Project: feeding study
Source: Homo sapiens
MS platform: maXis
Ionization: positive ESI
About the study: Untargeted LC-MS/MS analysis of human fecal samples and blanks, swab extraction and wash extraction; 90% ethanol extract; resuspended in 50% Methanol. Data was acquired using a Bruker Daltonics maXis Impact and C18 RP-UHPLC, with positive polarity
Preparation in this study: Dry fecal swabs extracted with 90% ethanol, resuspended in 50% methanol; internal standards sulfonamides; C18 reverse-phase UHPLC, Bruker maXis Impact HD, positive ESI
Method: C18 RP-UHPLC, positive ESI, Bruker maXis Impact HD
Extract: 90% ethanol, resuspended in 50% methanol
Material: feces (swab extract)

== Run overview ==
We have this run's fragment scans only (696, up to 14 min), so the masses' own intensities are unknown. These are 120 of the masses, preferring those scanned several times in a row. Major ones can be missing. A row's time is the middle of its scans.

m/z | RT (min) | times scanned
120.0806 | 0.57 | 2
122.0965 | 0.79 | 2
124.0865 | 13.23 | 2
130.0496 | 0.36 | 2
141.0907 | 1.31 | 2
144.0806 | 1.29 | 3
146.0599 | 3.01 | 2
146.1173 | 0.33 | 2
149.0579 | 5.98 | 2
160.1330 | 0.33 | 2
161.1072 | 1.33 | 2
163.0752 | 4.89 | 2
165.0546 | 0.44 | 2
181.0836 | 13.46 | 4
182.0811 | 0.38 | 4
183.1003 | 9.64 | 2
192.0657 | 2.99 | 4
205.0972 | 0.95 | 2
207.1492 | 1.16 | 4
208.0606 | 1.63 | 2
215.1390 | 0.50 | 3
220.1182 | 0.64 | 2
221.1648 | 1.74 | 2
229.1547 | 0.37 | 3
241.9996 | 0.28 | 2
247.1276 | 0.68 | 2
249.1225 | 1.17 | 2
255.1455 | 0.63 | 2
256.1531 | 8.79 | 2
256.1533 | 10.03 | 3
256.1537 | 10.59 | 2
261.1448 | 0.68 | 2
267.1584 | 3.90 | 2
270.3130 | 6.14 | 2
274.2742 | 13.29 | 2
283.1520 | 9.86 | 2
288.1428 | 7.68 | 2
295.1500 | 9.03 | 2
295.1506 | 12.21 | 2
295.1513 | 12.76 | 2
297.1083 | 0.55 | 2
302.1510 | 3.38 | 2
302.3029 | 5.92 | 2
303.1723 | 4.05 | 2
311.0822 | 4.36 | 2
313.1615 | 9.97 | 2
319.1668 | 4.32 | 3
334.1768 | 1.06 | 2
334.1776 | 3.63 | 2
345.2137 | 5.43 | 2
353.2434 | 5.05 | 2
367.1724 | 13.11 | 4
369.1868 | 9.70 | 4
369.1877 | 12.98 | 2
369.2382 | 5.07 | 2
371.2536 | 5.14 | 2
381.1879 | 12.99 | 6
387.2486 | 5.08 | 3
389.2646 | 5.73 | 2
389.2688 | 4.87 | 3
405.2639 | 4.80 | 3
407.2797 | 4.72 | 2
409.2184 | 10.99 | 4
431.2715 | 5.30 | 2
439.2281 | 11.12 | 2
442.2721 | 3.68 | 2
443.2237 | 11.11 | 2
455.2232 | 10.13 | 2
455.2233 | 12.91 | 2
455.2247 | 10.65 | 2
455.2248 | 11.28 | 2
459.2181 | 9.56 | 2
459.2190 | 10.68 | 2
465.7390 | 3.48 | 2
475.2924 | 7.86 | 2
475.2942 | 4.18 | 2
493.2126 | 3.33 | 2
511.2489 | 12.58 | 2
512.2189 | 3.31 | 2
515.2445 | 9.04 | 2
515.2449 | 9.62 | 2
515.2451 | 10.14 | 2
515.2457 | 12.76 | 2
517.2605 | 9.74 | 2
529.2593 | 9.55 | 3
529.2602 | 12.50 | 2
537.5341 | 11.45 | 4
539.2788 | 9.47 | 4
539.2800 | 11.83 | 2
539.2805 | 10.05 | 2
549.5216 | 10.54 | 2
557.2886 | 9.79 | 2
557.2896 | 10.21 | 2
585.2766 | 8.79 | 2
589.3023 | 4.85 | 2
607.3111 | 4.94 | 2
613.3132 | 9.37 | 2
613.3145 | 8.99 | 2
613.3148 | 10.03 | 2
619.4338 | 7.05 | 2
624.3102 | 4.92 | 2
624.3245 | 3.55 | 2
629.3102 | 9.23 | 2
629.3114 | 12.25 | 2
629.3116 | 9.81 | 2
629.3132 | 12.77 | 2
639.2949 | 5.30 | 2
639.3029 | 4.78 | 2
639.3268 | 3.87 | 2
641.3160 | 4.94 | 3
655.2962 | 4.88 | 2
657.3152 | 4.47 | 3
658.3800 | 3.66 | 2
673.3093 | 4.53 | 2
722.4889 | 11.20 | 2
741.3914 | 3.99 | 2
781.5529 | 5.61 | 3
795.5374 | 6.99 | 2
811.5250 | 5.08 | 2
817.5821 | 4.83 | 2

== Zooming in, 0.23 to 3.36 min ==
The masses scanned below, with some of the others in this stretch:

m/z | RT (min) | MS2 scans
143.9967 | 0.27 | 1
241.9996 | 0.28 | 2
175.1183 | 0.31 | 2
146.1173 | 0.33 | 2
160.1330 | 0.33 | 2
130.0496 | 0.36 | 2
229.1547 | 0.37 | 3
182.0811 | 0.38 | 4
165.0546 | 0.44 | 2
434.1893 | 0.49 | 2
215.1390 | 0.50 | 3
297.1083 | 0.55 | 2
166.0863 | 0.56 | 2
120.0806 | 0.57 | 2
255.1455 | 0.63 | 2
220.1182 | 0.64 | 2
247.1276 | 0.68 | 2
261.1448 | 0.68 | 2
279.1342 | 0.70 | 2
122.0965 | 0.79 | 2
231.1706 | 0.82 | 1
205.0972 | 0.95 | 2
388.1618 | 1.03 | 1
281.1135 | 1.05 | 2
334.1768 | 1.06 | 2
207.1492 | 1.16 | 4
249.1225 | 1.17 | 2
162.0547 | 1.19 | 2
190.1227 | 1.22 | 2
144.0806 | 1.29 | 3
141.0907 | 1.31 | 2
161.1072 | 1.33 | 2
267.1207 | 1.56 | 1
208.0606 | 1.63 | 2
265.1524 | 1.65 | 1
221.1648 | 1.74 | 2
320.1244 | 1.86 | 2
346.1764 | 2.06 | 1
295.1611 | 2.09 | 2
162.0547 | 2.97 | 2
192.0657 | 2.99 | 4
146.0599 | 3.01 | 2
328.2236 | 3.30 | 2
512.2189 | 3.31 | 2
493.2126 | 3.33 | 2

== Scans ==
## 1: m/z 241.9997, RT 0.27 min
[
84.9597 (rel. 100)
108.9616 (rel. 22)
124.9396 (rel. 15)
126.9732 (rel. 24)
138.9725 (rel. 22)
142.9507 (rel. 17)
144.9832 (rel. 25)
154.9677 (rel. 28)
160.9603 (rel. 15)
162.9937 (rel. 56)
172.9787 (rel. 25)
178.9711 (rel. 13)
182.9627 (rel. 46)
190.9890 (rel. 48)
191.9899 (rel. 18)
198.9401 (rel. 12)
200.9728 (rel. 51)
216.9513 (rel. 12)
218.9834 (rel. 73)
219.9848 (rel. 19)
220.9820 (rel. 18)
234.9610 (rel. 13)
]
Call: Reads as inorganic or metal-containing ion.

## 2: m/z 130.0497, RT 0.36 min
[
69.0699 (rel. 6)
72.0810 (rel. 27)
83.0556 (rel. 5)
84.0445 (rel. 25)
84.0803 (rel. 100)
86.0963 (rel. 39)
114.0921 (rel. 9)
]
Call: Likely formula C5H7NO3 ([M+H]+, ion C5H8NO3+). Some main peaks are unassigned, so the spectrum may be mixed.

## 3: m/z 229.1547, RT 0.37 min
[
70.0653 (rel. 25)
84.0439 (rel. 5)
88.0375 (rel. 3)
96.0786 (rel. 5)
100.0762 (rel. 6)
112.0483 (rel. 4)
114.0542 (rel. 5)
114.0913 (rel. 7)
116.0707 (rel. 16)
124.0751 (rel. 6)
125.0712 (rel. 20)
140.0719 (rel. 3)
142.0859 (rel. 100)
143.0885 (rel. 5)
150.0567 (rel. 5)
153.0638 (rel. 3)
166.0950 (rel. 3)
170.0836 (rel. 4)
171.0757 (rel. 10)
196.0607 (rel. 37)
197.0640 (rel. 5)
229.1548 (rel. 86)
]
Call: Likely formula C11H20N2O3 ([M+H]+, ion C11H21N2O3+).
Peak formulas, by exact mass: m/z 229.1548 precursor; m/z 171.0757 C7H11N2O3+; m/z 142.0859 C7H12NO2+; m/z 125.0712 C6H9N2O+; m/z 124.0751 C7H10NO+; m/z 116.0707 C5H10NO2+; m/z 114.0913 C6H12NO+; m/z 114.0542 C5H8NO2+; m/z 100.0762 C5H10NO+; m/z 84.0439 C4H6NO+; m/z 70.0653 C4H8N+

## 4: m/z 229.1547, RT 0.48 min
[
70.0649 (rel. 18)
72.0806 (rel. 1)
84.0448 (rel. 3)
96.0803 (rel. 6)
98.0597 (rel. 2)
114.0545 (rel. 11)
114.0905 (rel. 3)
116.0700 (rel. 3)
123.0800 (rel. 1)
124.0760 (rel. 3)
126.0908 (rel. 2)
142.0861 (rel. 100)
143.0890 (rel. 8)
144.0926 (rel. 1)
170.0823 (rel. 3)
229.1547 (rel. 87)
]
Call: Tentatively Tmap, CC(C(=O)N1CCCC1C(=O)[O-])[N+](C)(C)C (C11H21N2O3, [M]+).
Possible structures (probability): Tmap, CC(C(=O)N1CCCC1C(=O)[O-])[N+](C)(C)C as [M]+, p=0.68; C[N+](C)(C)CCC(=O)N1CCCC1C(=O)O as [M]+ (in silico), p=0.03; none of these, p=0.29
Peak formulas, by exact mass: m/z 229.1547 precursor; m/z 142.0861 C7H12NO2+; m/z 114.0545 C5H8NO2+; m/z 96.0803 C6H10N+; m/z 70.0649 C4H8N+

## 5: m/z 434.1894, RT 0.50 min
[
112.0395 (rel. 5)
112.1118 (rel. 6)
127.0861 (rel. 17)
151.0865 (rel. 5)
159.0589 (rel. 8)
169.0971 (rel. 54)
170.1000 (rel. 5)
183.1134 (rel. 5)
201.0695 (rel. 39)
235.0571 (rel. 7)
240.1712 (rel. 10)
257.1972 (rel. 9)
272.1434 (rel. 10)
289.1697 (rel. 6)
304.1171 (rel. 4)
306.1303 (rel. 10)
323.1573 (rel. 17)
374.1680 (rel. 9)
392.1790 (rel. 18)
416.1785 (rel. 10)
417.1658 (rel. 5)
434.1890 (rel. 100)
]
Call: Likely formula C17H31N5O4S2 ([M+H]+, ion C17H32N5O4S2+). Class: Carboxylic acids and derivatives.
Peak formulas, by exact mass: m/z 434.1890 precursor; m/z 416.1785 C17H30N5O3S2+; m/z 392.1790 C15H30N5O3S2+; m/z 374.1680 C15H28N5O2S2+; m/z 323.1573 C12H27N4O2S2+; m/z 306.1303 C12H24N3O2S2+; m/z 289.1697 C12H25N4O2S+; m/z 272.1434 C12H22N3O2S+; m/z 257.1972 C12H25N4O2+; m/z 240.1712 C12H22N3O2+; m/z 183.1134 C9H15N2O2+; m/z 169.0971 C8H13N2O2+; m/z 159.0589 C6H11N2OS+; m/z 151.0865 C8H11N2O+; m/z 127.0861 C6H11N2O+; m/z 112.1118 C7H14N+; m/z 112.0395 C5H6NO2+

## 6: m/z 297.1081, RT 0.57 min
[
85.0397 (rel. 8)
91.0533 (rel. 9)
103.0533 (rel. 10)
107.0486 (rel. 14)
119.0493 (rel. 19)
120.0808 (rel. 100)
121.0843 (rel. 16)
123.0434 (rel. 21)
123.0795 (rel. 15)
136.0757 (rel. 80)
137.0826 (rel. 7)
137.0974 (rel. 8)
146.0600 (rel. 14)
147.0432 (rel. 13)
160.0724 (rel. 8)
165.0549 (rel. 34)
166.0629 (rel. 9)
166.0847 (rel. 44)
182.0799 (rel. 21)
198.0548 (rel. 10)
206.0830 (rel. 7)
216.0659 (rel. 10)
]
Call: Likely formula C13H16N2O6 ([M+H]+, ion C13H17N2O6+).
Possible structures for C13H16N2O6 [M+H]+ (probability): NC(CC(=O)NC(Cc1ccc(O)cc1)C(=O)O)C(=O)O, p=0.06; Aspartyltyrosine, NC(CC(=O)O)C(=O)NC(Cc1ccc(O)cc1)C(=O)O, p=0.06; none of these, p=0.88
Peak formulas, by exact mass: m/z 216.0659 C12H10NO3+; m/z 198.0548 C12H8NO2+; m/z 165.0549 C9H9O3+; m/z 147.0432 C9H7O2+; m/z 146.0600 C9H8NO+; m/z 136.0757 C8H10NO+; m/z 120.0808 C8H10N+; m/z 119.0493 C8H7O+; m/z 107.0486 C7H7O+; m/z 103.0533 C8H7+; m/z 91.0533 C7H7+; m/z 85.0397 C3H5N2O+

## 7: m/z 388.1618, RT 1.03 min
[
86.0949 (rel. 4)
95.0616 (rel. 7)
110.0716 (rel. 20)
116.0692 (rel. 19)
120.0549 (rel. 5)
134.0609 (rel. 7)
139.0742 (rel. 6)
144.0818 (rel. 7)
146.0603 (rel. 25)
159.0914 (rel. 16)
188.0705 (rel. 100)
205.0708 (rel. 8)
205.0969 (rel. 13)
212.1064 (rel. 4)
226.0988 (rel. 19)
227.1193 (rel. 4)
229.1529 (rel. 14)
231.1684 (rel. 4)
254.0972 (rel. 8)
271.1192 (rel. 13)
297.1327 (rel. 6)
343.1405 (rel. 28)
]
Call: Losses from the precursor: CH3NO to 343.1405. Fragments with one fitting formula: 159.0914 C10H11N2+, 120.0549 C6H6N3+. Commonly read as 159.0914 (tryptophan immonium), though other structures fit.

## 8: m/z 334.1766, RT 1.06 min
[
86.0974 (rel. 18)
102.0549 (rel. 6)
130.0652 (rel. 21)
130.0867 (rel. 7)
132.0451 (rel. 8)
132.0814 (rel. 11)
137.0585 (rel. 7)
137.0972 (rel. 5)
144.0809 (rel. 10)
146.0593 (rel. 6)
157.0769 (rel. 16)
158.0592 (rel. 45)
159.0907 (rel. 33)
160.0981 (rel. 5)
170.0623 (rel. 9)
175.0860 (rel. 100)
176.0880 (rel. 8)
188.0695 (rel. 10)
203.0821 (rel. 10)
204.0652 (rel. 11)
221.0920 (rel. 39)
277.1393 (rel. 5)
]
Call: Likely formula C17H23N3O4 ([M+H]+, ion C17H24N3O4+). Class: Carboxylic acids and derivatives.
Possible structures for C17H23N3O4 [M+H]+ (probability): CC(C)CC(NC(=O)C(N)CC1C(=O)Nc2ccccc21)C(=O)O, p=0.11; CC(C)CC(N)C(=O)NC(CC1C(=O)Nc2ccccc21)C(=O)O (in silico), p=0.04; none of these, p=0.85
Peak formulas, by exact mass: m/z 221.0920 C11H13N2O3+; m/z 204.0652 C11H10NO3+; m/z 203.0821 C11H11N2O2+; m/z 188.0695 C11H10NO2+; m/z 175.0860 C10H11N2O+; m/z 159.0907 C10H11N2+; m/z 158.0592 C10H8NO+; m/z 146.0593 C9H8NO+; m/z 144.0809 C10H10N+; m/z 132.0814 C9H10N+; m/z 132.0451 C8H6NO+; m/z 130.0867 C6H12NO2+; m/z 130.0652 C9H8N+; m/z 102.0549 C4H8NO2+

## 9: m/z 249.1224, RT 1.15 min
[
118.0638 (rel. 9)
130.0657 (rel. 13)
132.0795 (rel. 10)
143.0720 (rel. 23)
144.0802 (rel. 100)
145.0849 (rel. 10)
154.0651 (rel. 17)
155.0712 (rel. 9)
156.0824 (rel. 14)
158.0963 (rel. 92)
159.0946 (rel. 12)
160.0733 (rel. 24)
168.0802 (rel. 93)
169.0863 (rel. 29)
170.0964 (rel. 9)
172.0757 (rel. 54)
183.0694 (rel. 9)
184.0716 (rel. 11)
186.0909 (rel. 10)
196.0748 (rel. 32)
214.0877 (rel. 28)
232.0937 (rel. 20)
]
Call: Likely formula C13H16N2O3 ([M+H]+, ion C13H17N2O3+).
Possible structures for C13H16N2O3 [M+H]+ (probability): 2-amino-3-[2-(2-hydroxyethyl)-1H-indol-3-yl]propanoic acid, NC(Cc1c(CCO)[nH]c2ccccc12)C(=O)O, p=0.26; NC(CC12COCC1Nc1ccccc12)C(=O)O, p=0.06; NC(CC12CCOC1Nc1ccccc12)C(=O)O, p=0.04; NC(CC12OCCC1Nc1ccccc12)C(=O)O, p=0.04; none of these, p=0.60
Peak formulas, by exact mass: m/z 196.0748 C13H10NO+; m/z 186.0909 C12H12NO+; m/z 172.0757 C11H10NO+; m/z 170.0964 C12H12N+; m/z 168.0802 C12H10N+; m/z 158.0963 C11H12N+; m/z 154.0651 C11H8N+; m/z 144.0802 C10H10N+; m/z 143.0720 C10H9N+•; m/z 130.0657 C9H8N+

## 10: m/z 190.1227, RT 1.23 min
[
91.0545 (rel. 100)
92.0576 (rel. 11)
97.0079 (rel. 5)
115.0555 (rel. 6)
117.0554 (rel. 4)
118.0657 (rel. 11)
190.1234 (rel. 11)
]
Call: Likely formula C12H15NO ([M+H]+, ion C12H16NO+).
Possible structures for C12H15NO [M+H]+ (probability): 2-benzyl-4,4-dimethyl-5H-1,3-oxazole, CC1(C)COC(Cc2ccccc2)=N1, p=0.30; none of these, p=0.70
Peak formulas, by exact mass: m/z 190.1234 precursor; m/z 118.0657 C8H8N+; m/z 91.0545 C7H7+

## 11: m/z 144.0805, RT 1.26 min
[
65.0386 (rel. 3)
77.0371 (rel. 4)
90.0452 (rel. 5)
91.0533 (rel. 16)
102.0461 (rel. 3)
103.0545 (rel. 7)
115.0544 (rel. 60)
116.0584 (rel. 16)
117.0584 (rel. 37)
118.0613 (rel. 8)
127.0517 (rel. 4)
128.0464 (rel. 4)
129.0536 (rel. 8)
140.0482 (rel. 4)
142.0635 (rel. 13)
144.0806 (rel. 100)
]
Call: Composition C10H10N+; not identified further. This scan alone may not settle the call.
Peak formulas, by exact mass: m/z 144.0806 precursor; m/z 115.0544 C9H7+; m/z 103.0545 C8H7+; m/z 91.0533 C7H7+; m/z 65.0386 C5H5+

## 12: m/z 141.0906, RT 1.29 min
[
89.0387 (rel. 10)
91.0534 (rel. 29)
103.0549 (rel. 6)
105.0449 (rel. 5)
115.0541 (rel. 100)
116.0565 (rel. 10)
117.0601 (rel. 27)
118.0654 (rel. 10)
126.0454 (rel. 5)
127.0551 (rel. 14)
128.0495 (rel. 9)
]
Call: Unassigned.

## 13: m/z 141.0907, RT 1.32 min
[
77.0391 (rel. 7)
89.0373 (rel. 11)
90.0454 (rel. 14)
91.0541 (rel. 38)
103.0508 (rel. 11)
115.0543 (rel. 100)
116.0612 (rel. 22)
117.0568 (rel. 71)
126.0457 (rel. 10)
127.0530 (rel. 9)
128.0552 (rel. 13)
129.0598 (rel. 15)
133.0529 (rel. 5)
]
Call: Not annotated.

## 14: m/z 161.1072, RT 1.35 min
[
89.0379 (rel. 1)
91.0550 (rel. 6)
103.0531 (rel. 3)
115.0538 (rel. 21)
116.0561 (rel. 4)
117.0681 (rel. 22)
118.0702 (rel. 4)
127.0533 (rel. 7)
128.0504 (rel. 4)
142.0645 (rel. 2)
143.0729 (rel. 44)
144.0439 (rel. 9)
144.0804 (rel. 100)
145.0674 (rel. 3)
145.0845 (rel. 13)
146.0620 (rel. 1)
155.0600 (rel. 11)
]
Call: Likely Tryptamine, NCCc1c[nH]c2ccccc12 (C10H12N2, [M+H]+). Class: Indoles and derivatives.
Possible structures for C10H12N2 [M+H]+ (probability): Tryptamine, NCCc1c[nH]c2ccccc12, p=0.83; none of these, p=0.17
Peak formulas, by exact mass: m/z 144.0804 C10H10N+; m/z 143.0729 C10H9N+•; m/z 115.0538 C9H7+; m/z 91.0550 C7H7+

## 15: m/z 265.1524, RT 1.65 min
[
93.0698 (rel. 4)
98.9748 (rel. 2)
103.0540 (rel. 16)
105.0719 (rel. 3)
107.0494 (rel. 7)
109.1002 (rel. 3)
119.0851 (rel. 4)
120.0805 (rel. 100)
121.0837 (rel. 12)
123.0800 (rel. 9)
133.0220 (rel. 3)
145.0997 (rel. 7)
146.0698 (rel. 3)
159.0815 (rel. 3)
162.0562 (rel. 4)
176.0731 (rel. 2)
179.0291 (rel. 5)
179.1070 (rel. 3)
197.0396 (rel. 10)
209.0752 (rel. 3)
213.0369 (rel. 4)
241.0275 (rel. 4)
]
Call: Not annotated.

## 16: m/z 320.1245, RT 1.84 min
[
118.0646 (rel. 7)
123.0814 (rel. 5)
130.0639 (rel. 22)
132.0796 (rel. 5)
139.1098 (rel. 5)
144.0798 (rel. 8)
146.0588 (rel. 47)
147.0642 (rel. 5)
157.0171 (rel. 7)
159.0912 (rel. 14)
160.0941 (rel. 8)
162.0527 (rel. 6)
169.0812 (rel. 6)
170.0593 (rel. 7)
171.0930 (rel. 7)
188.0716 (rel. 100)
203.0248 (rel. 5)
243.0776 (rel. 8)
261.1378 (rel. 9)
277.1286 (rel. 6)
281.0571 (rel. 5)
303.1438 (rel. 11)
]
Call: Fragments with one fitting formula: 159.0912 C10H11N2+, 118.0646 C8H8N+.

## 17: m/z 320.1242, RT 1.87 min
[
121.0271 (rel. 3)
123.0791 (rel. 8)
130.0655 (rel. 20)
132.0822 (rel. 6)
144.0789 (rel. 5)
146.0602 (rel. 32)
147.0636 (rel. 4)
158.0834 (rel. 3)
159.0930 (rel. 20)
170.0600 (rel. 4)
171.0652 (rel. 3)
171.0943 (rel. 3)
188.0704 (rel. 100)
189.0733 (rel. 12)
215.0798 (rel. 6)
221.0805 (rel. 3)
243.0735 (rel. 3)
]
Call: Tentatively aspartyltryptophan, NC(CC(=O)O)C(=O)NC(Cc1c[nH]c2ccccc12)C(=O)O or a related isomer (C15H17N3O5, [M+H]+). Class: Carboxylic acids and derivatives.
Peak formulas, by exact mass: m/z 188.0704 C11H10NO2+; m/z 146.0602 C9H8NO+; m/z 130.0655 C9H8N+

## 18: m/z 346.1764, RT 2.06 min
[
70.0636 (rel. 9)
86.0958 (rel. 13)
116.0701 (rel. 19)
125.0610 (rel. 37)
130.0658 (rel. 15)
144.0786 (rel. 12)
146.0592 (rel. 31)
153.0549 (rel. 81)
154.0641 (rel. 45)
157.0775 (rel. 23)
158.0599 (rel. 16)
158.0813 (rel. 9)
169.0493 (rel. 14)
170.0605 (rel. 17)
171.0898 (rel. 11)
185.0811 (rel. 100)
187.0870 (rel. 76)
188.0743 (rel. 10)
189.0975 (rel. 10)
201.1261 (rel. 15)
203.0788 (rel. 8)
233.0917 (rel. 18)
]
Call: Ranked ion formulas (unconfirmed): C18H24N3O4+ 0.60. Top candidate: [M+H]+ of C18H23N3O4. Assuming C18H24N3O4+: assigned ions: 233.0917 C12H13N2O3+, 187.0870 C11H11N2O+, 185.0811 C9H13O4+, 170.0605 C11H8NO+, 169.0493 C8H9O4+, 158.0599 C10H8NO+, 154.0641 C11H8N+, 153.0549 C8H9O3+, 146.0592 C9H8NO+, 130.0658 C9H8N+, 116.0701 C5H10NO2+, 86.0958 C5H12N+.

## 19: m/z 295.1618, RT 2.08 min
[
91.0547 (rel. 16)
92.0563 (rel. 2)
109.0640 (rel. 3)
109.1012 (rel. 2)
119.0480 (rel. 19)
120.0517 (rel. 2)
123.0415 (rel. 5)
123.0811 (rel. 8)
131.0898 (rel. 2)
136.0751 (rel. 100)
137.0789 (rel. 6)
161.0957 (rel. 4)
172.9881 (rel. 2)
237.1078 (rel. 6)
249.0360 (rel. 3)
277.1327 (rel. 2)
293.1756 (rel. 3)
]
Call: Fragments with one fitting formula: 91.0547 C7H7+. Commonly read as 91.0547 (benzyl or tropylium), though other structures fit.

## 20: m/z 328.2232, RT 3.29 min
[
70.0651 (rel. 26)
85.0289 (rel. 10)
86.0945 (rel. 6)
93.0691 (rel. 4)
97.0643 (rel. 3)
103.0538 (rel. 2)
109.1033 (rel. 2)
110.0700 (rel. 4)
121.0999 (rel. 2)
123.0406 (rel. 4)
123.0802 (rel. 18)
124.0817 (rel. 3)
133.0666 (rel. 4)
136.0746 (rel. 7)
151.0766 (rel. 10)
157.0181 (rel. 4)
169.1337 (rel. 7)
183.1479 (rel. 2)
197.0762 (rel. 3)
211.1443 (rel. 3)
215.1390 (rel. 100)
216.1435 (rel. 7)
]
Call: Likely formula C16H29N3O4 ([M+H]+, ion C16H30N3O4+).
Possible structures for C16H29N3O4 [M+H]+ (probability): Leu-Pro-Val, CC(C)CC(N)C(=O)N1CCCC1C(=O)NC(C(=O)O)C(C)C, p=0.27; Ile-Pro-Val, CCC(C)C(N)C(=O)N1CCCC1C(=O)NC(C(=O)O)C(C)C, p=0.23; none of these, p=0.50
Peak formulas, by exact mass: m/z 215.1390 C10H19N2O3+; m/z 169.1337 C9H17N2O+; m/z 136.0746 C8H10NO+; m/z 85.0289 C4H5O2+; m/z 70.0651 C4H8N+

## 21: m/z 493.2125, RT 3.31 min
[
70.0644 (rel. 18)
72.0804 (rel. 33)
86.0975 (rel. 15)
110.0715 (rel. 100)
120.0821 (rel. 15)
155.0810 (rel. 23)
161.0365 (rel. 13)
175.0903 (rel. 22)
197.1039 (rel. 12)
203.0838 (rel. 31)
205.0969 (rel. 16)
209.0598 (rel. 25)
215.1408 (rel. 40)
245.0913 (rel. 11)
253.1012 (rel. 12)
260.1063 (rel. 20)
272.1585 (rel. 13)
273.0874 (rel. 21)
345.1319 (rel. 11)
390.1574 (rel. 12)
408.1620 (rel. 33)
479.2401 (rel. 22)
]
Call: Fragments with one fitting formula: 72.0804 C4H10N+, 70.0644 C4H8N+. Commonly read as 70.0644 (proline immonium), though other structures fit.

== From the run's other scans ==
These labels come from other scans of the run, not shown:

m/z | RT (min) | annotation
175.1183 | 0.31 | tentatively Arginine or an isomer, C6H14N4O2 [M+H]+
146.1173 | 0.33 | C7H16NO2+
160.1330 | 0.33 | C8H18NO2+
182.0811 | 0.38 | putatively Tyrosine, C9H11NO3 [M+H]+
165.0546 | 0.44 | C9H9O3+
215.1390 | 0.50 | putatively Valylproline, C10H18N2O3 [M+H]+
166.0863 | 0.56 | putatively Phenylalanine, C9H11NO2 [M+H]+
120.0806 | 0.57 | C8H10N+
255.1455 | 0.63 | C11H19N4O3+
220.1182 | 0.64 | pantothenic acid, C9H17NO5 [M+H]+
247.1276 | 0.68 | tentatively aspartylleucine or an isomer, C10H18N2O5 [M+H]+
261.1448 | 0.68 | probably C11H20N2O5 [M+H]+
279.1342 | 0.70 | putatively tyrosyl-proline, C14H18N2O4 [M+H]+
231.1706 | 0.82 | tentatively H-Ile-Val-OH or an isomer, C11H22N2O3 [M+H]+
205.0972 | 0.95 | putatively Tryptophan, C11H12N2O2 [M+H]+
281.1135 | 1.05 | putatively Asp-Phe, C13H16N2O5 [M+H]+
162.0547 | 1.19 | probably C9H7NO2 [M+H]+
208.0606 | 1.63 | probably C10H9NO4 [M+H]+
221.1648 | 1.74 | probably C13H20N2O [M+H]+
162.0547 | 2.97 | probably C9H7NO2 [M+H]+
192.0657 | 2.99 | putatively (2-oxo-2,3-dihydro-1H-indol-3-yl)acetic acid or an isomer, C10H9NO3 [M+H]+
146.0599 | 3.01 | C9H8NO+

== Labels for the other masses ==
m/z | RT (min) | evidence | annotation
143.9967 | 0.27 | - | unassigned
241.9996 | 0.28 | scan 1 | probably an inorganic or metal-containing ion
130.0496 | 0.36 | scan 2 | probably C5H7NO3 [M+H]+ (the spectrum may be mixed)
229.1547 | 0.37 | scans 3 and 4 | tentatively Tmap, C11H21N2O3 [M]+
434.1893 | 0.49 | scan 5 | probably C17H31N5O4S2 [M+H]+
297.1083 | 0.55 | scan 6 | probably C13H16N2O6 [M+H]+
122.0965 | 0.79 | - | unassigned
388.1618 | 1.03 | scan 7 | unassigned
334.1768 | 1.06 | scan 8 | probably C17H23N3O4 [M+H]+
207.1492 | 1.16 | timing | probably [M+NH4]+ of the molecule that gives 190.1227 (C12H15NO)
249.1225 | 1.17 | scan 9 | probably C13H16N2O3 [M+H]+
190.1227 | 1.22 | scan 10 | probably C12H15NO [M+H]+
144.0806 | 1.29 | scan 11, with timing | probably [M+H-NH3]+ of the molecule that gives 161.1072 (likely Tryptamine)
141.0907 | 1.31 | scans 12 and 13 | unassigned
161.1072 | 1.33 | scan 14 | likely Tryptamine, C10H12N2 [M+H]+
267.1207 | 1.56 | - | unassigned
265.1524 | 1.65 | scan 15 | unassigned
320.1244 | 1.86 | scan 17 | tentatively aspartyltryptophan or an isomer, C15H17N3O5 [M+H]+
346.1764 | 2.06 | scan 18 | unassigned
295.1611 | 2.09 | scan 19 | unassigned
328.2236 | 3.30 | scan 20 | probably C16H29N3O4 [M+H]+
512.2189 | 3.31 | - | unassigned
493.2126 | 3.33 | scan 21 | unassigned

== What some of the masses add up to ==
- At 1.22 min, 2 masses probably come from one molecule, C12H15NO: 190.1227 [M+H]+ and 207.1492 [M+NH4]+.
- At 1.33 min, 2 masses probably come from one molecule, likely Tryptamine (C10H12N2): 161.1072 [M+H]+ and 144.0806 [M+H-NH3]+.